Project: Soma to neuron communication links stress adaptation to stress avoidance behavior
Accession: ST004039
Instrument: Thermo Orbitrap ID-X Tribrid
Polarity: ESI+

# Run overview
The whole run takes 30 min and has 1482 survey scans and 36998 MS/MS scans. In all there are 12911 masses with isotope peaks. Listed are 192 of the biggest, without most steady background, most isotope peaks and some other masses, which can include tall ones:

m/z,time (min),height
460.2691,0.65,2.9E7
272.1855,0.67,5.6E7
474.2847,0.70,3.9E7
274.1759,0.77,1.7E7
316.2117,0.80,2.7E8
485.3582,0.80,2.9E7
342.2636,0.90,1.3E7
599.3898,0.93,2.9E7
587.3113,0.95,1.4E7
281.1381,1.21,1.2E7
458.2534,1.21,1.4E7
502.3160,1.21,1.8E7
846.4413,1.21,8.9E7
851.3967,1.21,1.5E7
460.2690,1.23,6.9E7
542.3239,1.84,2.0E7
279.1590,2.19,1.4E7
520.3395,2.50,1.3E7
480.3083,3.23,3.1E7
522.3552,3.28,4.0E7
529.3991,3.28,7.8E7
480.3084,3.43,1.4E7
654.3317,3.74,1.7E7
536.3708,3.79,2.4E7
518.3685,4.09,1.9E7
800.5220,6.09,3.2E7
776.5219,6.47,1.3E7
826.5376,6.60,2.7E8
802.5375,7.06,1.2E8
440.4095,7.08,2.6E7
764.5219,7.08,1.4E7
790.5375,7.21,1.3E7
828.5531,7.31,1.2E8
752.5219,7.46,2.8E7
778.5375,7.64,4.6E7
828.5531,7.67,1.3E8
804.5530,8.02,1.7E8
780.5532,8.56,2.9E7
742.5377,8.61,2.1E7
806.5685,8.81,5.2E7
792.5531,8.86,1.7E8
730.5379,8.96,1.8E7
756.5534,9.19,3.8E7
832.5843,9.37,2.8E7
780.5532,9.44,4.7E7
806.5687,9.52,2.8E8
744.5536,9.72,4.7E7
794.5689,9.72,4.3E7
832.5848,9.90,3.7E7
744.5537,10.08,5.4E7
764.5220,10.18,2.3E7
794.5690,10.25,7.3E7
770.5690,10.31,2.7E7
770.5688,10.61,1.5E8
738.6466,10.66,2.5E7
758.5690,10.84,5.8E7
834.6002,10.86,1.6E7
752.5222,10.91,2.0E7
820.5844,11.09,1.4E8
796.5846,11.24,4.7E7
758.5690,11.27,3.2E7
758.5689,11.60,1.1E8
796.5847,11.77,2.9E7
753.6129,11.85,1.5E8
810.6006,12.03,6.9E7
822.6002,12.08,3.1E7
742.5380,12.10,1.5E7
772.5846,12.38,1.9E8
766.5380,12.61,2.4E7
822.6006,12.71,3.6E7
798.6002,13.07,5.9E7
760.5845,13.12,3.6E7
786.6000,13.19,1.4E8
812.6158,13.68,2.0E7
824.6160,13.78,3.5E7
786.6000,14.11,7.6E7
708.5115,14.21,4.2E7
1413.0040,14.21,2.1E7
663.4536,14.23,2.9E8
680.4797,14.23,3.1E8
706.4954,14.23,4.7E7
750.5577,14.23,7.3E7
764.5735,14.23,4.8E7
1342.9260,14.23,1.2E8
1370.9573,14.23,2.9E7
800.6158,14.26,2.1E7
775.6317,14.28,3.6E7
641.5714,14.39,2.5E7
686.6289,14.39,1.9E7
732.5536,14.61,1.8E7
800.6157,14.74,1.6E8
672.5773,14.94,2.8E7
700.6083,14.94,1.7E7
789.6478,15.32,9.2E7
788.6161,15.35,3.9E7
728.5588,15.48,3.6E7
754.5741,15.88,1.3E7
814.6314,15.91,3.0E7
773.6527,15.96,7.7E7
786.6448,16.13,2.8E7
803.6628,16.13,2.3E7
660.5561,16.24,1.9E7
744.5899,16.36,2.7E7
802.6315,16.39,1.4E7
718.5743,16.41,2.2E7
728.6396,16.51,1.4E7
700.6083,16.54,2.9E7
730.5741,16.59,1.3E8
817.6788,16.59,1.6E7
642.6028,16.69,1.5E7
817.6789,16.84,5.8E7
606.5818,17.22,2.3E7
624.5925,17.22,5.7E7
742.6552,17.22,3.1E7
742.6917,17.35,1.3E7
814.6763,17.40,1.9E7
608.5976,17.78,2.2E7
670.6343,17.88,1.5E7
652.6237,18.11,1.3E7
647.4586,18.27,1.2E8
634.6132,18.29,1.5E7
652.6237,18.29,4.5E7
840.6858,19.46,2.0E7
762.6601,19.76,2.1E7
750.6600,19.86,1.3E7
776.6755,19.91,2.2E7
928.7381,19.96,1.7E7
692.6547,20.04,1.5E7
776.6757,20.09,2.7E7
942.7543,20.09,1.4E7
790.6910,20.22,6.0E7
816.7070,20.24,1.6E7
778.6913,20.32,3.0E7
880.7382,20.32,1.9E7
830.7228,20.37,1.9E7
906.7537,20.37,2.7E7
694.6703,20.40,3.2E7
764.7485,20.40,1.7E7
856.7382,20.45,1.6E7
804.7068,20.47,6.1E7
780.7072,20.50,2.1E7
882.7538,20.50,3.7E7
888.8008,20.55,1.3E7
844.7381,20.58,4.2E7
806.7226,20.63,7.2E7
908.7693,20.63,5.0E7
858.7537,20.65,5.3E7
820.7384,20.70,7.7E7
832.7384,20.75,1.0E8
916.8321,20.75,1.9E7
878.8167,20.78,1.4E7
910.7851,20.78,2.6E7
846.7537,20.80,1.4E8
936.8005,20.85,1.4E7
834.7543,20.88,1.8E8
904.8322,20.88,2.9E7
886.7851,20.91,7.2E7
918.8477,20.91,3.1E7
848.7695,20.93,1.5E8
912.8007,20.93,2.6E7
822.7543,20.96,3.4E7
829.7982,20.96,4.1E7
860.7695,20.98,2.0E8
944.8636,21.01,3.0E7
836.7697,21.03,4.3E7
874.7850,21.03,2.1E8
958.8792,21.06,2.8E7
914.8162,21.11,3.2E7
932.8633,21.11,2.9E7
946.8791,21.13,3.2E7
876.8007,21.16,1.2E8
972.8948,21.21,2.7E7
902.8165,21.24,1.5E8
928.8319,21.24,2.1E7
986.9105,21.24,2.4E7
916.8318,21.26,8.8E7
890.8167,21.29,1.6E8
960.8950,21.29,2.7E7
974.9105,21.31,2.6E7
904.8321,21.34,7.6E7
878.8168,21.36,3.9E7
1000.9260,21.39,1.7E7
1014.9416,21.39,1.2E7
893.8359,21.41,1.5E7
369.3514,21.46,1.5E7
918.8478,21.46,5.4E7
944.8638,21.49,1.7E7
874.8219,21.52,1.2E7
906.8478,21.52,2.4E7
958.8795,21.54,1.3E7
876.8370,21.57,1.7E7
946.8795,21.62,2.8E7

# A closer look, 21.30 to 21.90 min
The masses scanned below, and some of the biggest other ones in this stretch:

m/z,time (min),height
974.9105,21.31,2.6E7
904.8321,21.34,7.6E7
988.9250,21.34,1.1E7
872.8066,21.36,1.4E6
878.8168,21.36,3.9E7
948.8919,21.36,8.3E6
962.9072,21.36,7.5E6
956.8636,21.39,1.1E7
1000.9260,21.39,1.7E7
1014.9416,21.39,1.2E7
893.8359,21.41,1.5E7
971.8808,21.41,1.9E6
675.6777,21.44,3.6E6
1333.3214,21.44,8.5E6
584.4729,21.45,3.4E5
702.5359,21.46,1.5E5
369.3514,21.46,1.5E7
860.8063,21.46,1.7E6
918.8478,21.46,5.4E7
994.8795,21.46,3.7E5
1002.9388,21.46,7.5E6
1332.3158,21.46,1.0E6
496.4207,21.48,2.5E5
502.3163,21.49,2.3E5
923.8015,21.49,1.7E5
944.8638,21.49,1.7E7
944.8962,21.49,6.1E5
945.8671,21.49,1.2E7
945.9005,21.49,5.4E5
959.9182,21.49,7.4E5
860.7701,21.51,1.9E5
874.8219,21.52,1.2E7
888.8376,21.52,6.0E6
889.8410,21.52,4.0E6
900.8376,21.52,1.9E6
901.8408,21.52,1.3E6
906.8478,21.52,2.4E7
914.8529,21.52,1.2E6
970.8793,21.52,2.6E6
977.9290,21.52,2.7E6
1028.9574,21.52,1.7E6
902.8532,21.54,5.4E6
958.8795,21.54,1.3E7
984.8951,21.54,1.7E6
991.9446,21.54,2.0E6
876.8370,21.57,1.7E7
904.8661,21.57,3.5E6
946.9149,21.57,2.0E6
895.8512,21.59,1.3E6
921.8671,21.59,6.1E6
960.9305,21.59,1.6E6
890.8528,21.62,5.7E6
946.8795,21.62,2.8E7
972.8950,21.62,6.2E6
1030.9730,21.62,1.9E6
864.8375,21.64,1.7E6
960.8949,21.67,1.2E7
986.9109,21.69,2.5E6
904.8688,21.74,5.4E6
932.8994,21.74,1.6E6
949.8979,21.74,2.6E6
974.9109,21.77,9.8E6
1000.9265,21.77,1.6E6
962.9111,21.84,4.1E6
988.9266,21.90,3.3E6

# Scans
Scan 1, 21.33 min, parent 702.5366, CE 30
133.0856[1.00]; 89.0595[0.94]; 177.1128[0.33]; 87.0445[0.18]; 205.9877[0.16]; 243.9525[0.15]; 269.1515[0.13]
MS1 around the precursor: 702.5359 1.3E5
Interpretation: Tentative composition C35H76NO12+. Confidence 0.58.
Candidates for C35H72O12 [M+NH4]+, with the chance of each: CCCCCCCCCCCCCOCCOCCOCCOCCOCCOCCOCCOCCOCCOCCOCCO 41% | none of these 59%
Peaks: m/z 177.1128 C8H17O4+ | m/z 133.0856 C6H13O3+ | m/z 89.0595 C4H9O2+ | m/z 87.0445 C4H7O2+

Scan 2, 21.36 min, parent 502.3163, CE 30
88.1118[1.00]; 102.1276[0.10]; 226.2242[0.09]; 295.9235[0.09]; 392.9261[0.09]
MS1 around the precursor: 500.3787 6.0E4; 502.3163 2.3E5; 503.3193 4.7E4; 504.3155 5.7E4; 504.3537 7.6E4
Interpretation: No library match. Formula candidates: C29H44NO6+ 0.52. By mass alone: 102.1276 C6H16N+, 88.1118 C5H14N+.

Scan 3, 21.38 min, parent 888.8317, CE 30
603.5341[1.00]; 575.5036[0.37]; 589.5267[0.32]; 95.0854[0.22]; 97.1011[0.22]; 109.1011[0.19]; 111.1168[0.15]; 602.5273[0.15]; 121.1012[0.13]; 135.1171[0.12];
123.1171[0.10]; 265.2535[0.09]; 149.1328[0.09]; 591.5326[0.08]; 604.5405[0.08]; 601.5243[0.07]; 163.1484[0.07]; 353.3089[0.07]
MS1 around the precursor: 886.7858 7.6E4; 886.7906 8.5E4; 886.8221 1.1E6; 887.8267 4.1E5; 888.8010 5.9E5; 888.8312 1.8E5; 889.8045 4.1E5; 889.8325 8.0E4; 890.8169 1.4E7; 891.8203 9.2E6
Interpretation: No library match. No confident formula. By mass alone: 135.1171 C10H15+, 121.1012 C9H13+, 111.1168 C8H15+, 109.1011 C8H13+, 97.1011 C7H13+, 95.0854 C7H11+. The spectrum may be mixed.

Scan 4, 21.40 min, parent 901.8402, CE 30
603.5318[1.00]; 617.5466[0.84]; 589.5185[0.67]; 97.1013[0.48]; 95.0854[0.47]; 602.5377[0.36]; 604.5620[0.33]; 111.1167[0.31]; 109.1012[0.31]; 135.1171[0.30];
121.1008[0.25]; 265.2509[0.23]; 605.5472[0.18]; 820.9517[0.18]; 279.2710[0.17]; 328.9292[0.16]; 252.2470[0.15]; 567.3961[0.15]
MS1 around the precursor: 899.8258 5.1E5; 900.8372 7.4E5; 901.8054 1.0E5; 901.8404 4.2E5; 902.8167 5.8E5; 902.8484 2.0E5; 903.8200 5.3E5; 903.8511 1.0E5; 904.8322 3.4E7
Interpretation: Tentative composition C58H110NO5+.

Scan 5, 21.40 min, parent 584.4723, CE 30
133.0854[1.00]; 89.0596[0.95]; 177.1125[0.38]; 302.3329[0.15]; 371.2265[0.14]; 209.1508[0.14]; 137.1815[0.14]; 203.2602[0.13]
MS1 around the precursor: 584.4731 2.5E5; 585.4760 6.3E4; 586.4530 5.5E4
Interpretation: [M+NH4]+ of C30H62O9; a weak lead is CCCCCCCCCCCCCCOCCOCCOCCOCCOCCOCCOCCOCCO or something close to it. Confidence 0.59. Likely class: Organooxygen compounds.
Peaks: m/z 371.2265 C16H35O9+ | m/z 177.1125 C8H17O4+ | m/z 133.0854 C6H13O3+ | m/z 89.0596 C4H9O2+

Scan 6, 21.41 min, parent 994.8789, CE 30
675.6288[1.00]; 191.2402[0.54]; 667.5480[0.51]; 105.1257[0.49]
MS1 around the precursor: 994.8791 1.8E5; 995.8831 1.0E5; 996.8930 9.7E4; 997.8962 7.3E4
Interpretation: Tentative composition C64H116NO6+.

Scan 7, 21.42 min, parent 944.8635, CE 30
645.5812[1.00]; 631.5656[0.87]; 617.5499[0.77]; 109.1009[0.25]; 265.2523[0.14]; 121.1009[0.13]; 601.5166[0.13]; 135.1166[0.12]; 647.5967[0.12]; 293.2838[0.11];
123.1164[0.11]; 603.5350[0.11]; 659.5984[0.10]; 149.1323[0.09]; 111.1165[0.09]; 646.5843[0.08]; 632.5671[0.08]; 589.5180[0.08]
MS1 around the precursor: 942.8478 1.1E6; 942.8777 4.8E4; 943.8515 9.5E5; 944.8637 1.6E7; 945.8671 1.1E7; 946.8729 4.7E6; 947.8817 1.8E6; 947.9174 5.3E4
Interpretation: Level 3: TG 57:3 | C60H110O6 | [M+NH4]+.
Peaks: m/z 647.5967 C42H79O4+ | m/z 645.5812 C42H77O4+ | m/z 631.5656 C41H75O4+ | m/z 617.5499 C40H73O4+ | m/z 603.5350 C39H71O4+ | m/z 601.5166 C39H69O4+ | m/z 589.5180 C38H69O4+ | m/z 293.2838 C20H37O+ | m/z 265.2523 C18H33O+ | m/z 149.1323 C11H17+ | m/z 135.1166 C10H15+ | m/z 123.1164 C9H15+ | m/z 121.1009 C9H13+ | m/z 111.1165 C8H15+ | m/z 109.1009 C8H13+

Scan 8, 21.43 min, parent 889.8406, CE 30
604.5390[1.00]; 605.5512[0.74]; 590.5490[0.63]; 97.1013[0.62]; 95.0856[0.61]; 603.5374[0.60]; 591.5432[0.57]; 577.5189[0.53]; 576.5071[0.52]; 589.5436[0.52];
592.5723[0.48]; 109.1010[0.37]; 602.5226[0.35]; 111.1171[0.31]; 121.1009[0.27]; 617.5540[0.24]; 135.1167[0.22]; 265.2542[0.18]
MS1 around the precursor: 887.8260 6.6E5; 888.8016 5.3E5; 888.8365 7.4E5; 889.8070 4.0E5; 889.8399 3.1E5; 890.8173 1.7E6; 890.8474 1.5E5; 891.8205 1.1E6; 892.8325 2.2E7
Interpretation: Ion formula C57H110NO5+; adduct and structure open. What was isolated is the M+1 isotope of that ion. The spectrum may be mixed.

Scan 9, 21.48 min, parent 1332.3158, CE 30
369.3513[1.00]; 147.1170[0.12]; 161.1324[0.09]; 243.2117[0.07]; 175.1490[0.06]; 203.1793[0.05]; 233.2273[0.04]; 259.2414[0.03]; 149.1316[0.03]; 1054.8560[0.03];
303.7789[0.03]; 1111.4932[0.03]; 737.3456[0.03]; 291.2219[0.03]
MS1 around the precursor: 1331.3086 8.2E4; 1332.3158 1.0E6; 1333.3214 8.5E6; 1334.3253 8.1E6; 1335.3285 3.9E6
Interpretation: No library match. No confident formula. By mass alone: 161.1324 C12H17+, 147.1170 C11H15+.

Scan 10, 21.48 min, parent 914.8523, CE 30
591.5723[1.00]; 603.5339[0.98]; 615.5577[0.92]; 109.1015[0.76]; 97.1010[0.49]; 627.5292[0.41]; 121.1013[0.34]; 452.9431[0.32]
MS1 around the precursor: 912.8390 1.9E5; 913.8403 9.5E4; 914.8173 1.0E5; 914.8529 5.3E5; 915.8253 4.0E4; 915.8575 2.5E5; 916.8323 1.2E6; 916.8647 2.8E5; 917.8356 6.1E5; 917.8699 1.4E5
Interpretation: Tentative composition C59H112NO5+. This scan alone may not settle the call. Confidence 0.76.
Peaks: m/z 615.5577 C40H73NO3+• | m/z 603.5339 C39H71O4+ | m/z 121.1013 C9H13+ | m/z 109.1015 C8H13+ | m/z 97.1010 C7H13+

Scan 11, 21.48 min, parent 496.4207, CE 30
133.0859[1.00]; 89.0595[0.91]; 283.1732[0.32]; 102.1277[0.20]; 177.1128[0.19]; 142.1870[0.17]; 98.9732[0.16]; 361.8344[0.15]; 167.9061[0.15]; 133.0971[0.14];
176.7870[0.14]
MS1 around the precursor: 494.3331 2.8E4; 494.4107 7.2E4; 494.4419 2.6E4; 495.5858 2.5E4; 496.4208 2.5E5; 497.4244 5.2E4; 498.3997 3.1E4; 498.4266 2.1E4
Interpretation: Tentative composition C26H58NO7+. This spectrum alone may not be enough to confirm it. Confidence 0.82.

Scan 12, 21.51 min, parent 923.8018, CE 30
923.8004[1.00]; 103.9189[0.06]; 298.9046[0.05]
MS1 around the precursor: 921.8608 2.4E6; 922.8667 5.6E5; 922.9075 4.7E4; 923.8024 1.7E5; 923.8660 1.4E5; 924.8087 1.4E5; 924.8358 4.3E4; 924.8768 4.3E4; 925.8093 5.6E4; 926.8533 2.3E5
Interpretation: Ion formula C58H108NaO6+; adduct and structure open. Another ion of the same compound would help confirm this.

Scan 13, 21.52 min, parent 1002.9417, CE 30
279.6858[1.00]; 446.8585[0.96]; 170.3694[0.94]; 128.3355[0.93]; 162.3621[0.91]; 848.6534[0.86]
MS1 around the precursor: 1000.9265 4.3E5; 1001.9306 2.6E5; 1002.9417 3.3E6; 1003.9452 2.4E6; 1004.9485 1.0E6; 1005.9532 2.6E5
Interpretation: Tentative composition C64H124NO6+. This scan alone may not settle the call. Much of the strong signal is not assigned to this ion.

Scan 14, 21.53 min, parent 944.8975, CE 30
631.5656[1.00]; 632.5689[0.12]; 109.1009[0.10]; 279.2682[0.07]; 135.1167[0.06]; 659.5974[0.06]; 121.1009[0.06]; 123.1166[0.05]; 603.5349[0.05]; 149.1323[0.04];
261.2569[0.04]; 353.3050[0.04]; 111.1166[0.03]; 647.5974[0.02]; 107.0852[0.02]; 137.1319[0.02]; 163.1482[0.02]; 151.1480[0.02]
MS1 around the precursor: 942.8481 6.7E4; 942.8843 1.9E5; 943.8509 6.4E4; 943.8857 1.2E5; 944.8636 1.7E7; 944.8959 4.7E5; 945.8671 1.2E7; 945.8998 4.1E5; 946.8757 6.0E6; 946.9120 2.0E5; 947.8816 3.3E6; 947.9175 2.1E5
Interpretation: Likely formula C61H114O5 ([M+NH4]+, ion C61H118NO5+). Confidence 0.80. Likely class: Glycerolipids. This scan alone may not settle the call. The spectrum may be mixed.
Peaks: m/z 659.5974 C43H79O4+ | m/z 631.5656 C41H75O4+ | m/z 603.5349 C39H71O4+ | m/z 279.2682 C19H35O+ | m/z 149.1323 C11H17+ | m/z 135.1167 C10H15+ | m/z 123.1166 C9H15+ | m/z 121.1009 C9H13+ | m/z 109.1009 C8H13+

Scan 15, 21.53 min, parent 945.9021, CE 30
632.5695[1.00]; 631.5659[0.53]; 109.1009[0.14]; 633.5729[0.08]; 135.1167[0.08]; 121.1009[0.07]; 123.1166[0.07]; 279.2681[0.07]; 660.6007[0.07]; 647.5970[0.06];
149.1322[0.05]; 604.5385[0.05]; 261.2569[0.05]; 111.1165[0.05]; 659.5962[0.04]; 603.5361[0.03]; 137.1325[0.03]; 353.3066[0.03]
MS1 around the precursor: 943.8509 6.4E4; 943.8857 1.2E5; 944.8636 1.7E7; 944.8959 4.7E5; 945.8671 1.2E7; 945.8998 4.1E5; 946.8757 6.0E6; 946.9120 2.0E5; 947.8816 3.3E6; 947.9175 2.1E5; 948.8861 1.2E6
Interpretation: Tentative composition C61H118NO5+. What was isolated is the M+1 isotope of that ion. The spectrum may be mixed.

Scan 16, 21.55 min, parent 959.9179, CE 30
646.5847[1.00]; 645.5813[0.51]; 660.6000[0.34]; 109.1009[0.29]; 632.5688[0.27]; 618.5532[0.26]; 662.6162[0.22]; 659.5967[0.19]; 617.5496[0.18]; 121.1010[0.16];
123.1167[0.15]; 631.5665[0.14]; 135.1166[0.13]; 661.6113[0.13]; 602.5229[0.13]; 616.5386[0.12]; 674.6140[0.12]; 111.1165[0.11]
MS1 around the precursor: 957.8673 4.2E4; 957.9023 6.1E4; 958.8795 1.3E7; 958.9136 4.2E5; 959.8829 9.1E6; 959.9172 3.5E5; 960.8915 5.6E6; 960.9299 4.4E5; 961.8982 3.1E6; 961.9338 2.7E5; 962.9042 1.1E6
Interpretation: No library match. No confident formula. By mass alone: 135.1166 C10H15+, 123.1167 C9H15+, 121.1010 C9H13+, 111.1165 C8H15+, 109.1009 C8H13+. The spectrum may be mixed.

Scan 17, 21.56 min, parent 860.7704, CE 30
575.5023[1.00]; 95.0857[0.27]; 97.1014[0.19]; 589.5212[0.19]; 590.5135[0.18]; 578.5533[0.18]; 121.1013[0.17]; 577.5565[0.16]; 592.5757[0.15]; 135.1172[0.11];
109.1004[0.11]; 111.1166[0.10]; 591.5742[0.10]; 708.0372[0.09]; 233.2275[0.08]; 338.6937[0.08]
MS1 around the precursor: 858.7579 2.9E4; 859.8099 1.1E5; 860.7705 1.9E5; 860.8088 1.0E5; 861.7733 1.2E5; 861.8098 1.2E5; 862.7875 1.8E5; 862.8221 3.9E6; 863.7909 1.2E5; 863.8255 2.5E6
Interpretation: Lipid: TG 51:3 (C54H98O6, [M+NH4]+).
Peaks: m/z 590.5135 C37H68NO4+ | m/z 575.5023 C37H67O4+ | m/z 135.1172 C10H15+ | m/z 121.1013 C9H13+ | m/z 111.1166 C8H15+ | m/z 109.1004 C8H13+ | m/z 97.1014 C7H13+ | m/z 95.0857 C7H11+

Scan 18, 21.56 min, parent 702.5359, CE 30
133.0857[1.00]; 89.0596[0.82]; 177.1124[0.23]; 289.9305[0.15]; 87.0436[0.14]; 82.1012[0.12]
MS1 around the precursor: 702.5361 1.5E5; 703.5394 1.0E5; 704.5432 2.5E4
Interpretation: Tentative composition C35H76NO12+. Confidence 0.58.
Candidates for C35H72O12 [M+NH4]+, with the chance of each: CCCCCCCCCCCCCOCCOCCOCCOCCOCCOCCOCCOCCOCCOCCOCCO 41% | none of these 59%
Peaks: m/z 177.1124 C8H17O4+ | m/z 133.0857 C6H13O3+ | m/z 89.0596 C4H9O2+ | m/z 87.0436 C4H7O2+

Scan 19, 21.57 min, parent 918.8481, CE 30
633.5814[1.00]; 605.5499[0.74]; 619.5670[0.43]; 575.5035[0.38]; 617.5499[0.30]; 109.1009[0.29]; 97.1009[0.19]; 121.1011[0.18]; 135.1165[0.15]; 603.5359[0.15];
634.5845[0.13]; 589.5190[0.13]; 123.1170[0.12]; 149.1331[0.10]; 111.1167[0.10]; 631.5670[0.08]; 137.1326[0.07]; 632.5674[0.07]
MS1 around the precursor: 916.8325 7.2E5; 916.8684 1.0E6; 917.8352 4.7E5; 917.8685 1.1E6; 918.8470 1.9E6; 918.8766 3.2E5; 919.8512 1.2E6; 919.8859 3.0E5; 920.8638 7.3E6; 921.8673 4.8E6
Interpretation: Lipid: TG 55:2 (C58H108O6, [M+NH4]+).
Peaks: m/z 633.5814 C41H77O4+ | m/z 617.5499 C40H73O4+ | m/z 605.5499 C39H73O4+ | m/z 589.5190 C38H69O4+ | m/z 575.5035 C37H67O4+ | m/z 149.1331 C11H17+ | m/z 137.1326 C10H17+ | m/z 135.1165 C10H15+ | m/z 123.1170 C9H15+ | m/z 121.1011 C9H13+ | m/z 111.1167 C8H15+ | m/z 109.1009 C8H13+ | m/z 97.1009 C7H13+

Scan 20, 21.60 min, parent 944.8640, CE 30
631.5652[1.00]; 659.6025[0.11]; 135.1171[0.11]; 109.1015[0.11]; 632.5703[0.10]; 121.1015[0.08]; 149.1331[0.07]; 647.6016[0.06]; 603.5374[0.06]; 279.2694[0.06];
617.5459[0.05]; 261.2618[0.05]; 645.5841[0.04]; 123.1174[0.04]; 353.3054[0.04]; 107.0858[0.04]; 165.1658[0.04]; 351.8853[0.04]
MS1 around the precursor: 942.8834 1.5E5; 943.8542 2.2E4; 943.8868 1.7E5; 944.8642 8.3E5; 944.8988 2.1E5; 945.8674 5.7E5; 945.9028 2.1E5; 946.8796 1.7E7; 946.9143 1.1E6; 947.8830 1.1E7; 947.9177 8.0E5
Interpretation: triacylglycerol; TG 57:3; C60H110O6; [M+NH4]+.
Peaks: m/z 631.5652 C41H75O4+ | m/z 353.3054 C22H41O3+ | m/z 149.1331 C11H17+ | m/z 135.1171 C10H15+ | m/z 123.1174 C9H15+ | m/z 121.1015 C9H13+ | m/z 109.1015 C8H13+

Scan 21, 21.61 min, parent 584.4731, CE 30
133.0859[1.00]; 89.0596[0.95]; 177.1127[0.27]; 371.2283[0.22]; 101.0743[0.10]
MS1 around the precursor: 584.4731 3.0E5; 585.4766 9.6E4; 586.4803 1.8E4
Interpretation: [M+NH4]+ of C30H62O9; a weak lead is CCCCCCCCCCCCCCOCCOCCOCCOCCOCCOCCOCCOCCO or something close to it. Confidence 0.60. Likely class: Organooxygen compounds.
Peaks: m/z 177.1127 C8H17O4+ | m/z 133.0859 C6H13O3+ | m/z 89.0596 C4H9O2+

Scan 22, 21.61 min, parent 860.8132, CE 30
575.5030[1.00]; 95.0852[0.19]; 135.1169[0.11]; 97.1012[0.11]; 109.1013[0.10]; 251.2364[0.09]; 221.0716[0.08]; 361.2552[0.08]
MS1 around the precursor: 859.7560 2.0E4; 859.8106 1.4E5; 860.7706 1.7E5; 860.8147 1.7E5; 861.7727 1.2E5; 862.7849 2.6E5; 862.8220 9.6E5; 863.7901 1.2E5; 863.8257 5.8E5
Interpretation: Tentative composition C56H107O5+.

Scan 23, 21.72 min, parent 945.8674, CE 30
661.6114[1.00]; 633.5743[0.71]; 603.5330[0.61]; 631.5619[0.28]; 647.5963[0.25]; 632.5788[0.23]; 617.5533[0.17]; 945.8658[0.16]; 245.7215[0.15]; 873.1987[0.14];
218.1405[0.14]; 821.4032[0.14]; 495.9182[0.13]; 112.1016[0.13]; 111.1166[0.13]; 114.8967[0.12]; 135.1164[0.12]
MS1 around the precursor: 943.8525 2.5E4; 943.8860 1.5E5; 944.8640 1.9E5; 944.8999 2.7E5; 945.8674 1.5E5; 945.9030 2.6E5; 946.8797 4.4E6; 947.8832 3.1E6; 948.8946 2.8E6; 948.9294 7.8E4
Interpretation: Ion formula C60H114NO6+; adduct and structure open. What was isolated is the M+1 isotope of that ion. The spectrum may be mixed.

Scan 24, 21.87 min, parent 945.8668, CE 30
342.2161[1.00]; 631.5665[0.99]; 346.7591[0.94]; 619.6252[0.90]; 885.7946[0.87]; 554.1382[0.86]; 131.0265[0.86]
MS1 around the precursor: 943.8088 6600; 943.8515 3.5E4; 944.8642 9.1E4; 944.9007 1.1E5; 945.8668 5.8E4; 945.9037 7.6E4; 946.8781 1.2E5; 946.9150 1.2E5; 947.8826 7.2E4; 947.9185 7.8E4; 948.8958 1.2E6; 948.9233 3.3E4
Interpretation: Ion formula C60H114NO6+; adduct and structure open. What was isolated is the M+1 isotope of that ion. The spectrum may be mixed.

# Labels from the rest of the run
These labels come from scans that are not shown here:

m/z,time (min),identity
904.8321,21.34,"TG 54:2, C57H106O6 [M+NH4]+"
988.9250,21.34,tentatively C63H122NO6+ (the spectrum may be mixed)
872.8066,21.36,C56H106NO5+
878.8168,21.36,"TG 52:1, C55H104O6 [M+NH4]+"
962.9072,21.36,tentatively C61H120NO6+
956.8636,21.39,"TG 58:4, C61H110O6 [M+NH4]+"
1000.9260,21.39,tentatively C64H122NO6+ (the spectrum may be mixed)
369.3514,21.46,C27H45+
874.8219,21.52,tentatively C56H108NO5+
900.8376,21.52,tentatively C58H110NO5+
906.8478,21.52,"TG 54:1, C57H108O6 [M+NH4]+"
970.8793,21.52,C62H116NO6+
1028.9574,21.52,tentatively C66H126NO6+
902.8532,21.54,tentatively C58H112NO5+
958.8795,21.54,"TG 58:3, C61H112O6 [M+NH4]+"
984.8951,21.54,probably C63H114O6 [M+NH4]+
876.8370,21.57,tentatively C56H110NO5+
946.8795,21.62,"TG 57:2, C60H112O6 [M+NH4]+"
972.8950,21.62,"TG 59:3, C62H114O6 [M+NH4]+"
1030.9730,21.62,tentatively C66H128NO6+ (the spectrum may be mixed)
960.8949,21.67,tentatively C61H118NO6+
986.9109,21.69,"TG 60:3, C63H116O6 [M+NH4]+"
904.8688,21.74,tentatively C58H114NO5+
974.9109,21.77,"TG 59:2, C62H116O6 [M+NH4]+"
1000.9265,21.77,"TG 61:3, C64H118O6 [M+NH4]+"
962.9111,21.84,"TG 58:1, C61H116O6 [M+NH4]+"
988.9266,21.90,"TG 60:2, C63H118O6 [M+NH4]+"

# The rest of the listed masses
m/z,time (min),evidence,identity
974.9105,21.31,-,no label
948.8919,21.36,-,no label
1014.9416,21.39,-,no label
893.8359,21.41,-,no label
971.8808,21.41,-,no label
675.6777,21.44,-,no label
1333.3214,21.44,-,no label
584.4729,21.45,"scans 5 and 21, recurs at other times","tentatively CCCCCCCCCCCCCCOCCOCCOCCOCCOCCOCCOCCOCCO or an isomer, C30H62O9 [M+NH4]+, usually a lab contaminant (perhaps background, or a peak's tail)"
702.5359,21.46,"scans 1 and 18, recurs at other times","tentatively C35H76NO12+ (perhaps background, or a peak's tail)"
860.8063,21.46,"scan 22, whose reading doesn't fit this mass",no label
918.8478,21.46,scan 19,"TG 55:2, C58H108O6 [M+NH4]+"
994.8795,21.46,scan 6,tentatively C64H116NO6+
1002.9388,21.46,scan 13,tentatively C64H124NO6+ (the spectrum may be mixed)
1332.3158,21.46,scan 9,no label
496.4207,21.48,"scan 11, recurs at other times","tentatively C26H58NO7+ (perhaps background, or a peak's tail)"
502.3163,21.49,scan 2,no label
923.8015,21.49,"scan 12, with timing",probably [M+Na]+ of the molecule that gives 918.8478 (TG 55:2)
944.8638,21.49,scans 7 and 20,"TG 57:3, C60H110O6 [M+NH4]+"
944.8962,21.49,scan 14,probably C61H114O5 [M+NH4]+ (the spectrum may be mixed)
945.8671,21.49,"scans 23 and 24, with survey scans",probably an isotope peak of 944.8638
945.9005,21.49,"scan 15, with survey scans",probably an isotope peak of 944.8962
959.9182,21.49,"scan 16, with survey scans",probably an isotope peak of 958.9148
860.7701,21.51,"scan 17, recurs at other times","TG 51:3, C54H98O6 [M+NH4]+ (perhaps background, or a peak's tail)"
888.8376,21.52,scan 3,no label
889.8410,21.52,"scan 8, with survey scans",probably an isotope peak of 888.8376
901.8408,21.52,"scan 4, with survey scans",probably an isotope peak of 900.8376
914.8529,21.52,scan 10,tentatively C59H112NO5+
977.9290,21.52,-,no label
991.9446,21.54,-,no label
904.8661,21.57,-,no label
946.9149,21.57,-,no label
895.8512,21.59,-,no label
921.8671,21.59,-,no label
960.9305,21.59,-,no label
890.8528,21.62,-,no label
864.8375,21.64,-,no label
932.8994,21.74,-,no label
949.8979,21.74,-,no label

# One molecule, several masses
- At 21.46 min, 2 masses probably come from one molecule, TG 55:2 (C58H108O6): 918.8478 [M+NH4]+ and 923.8015 [M+Na]+.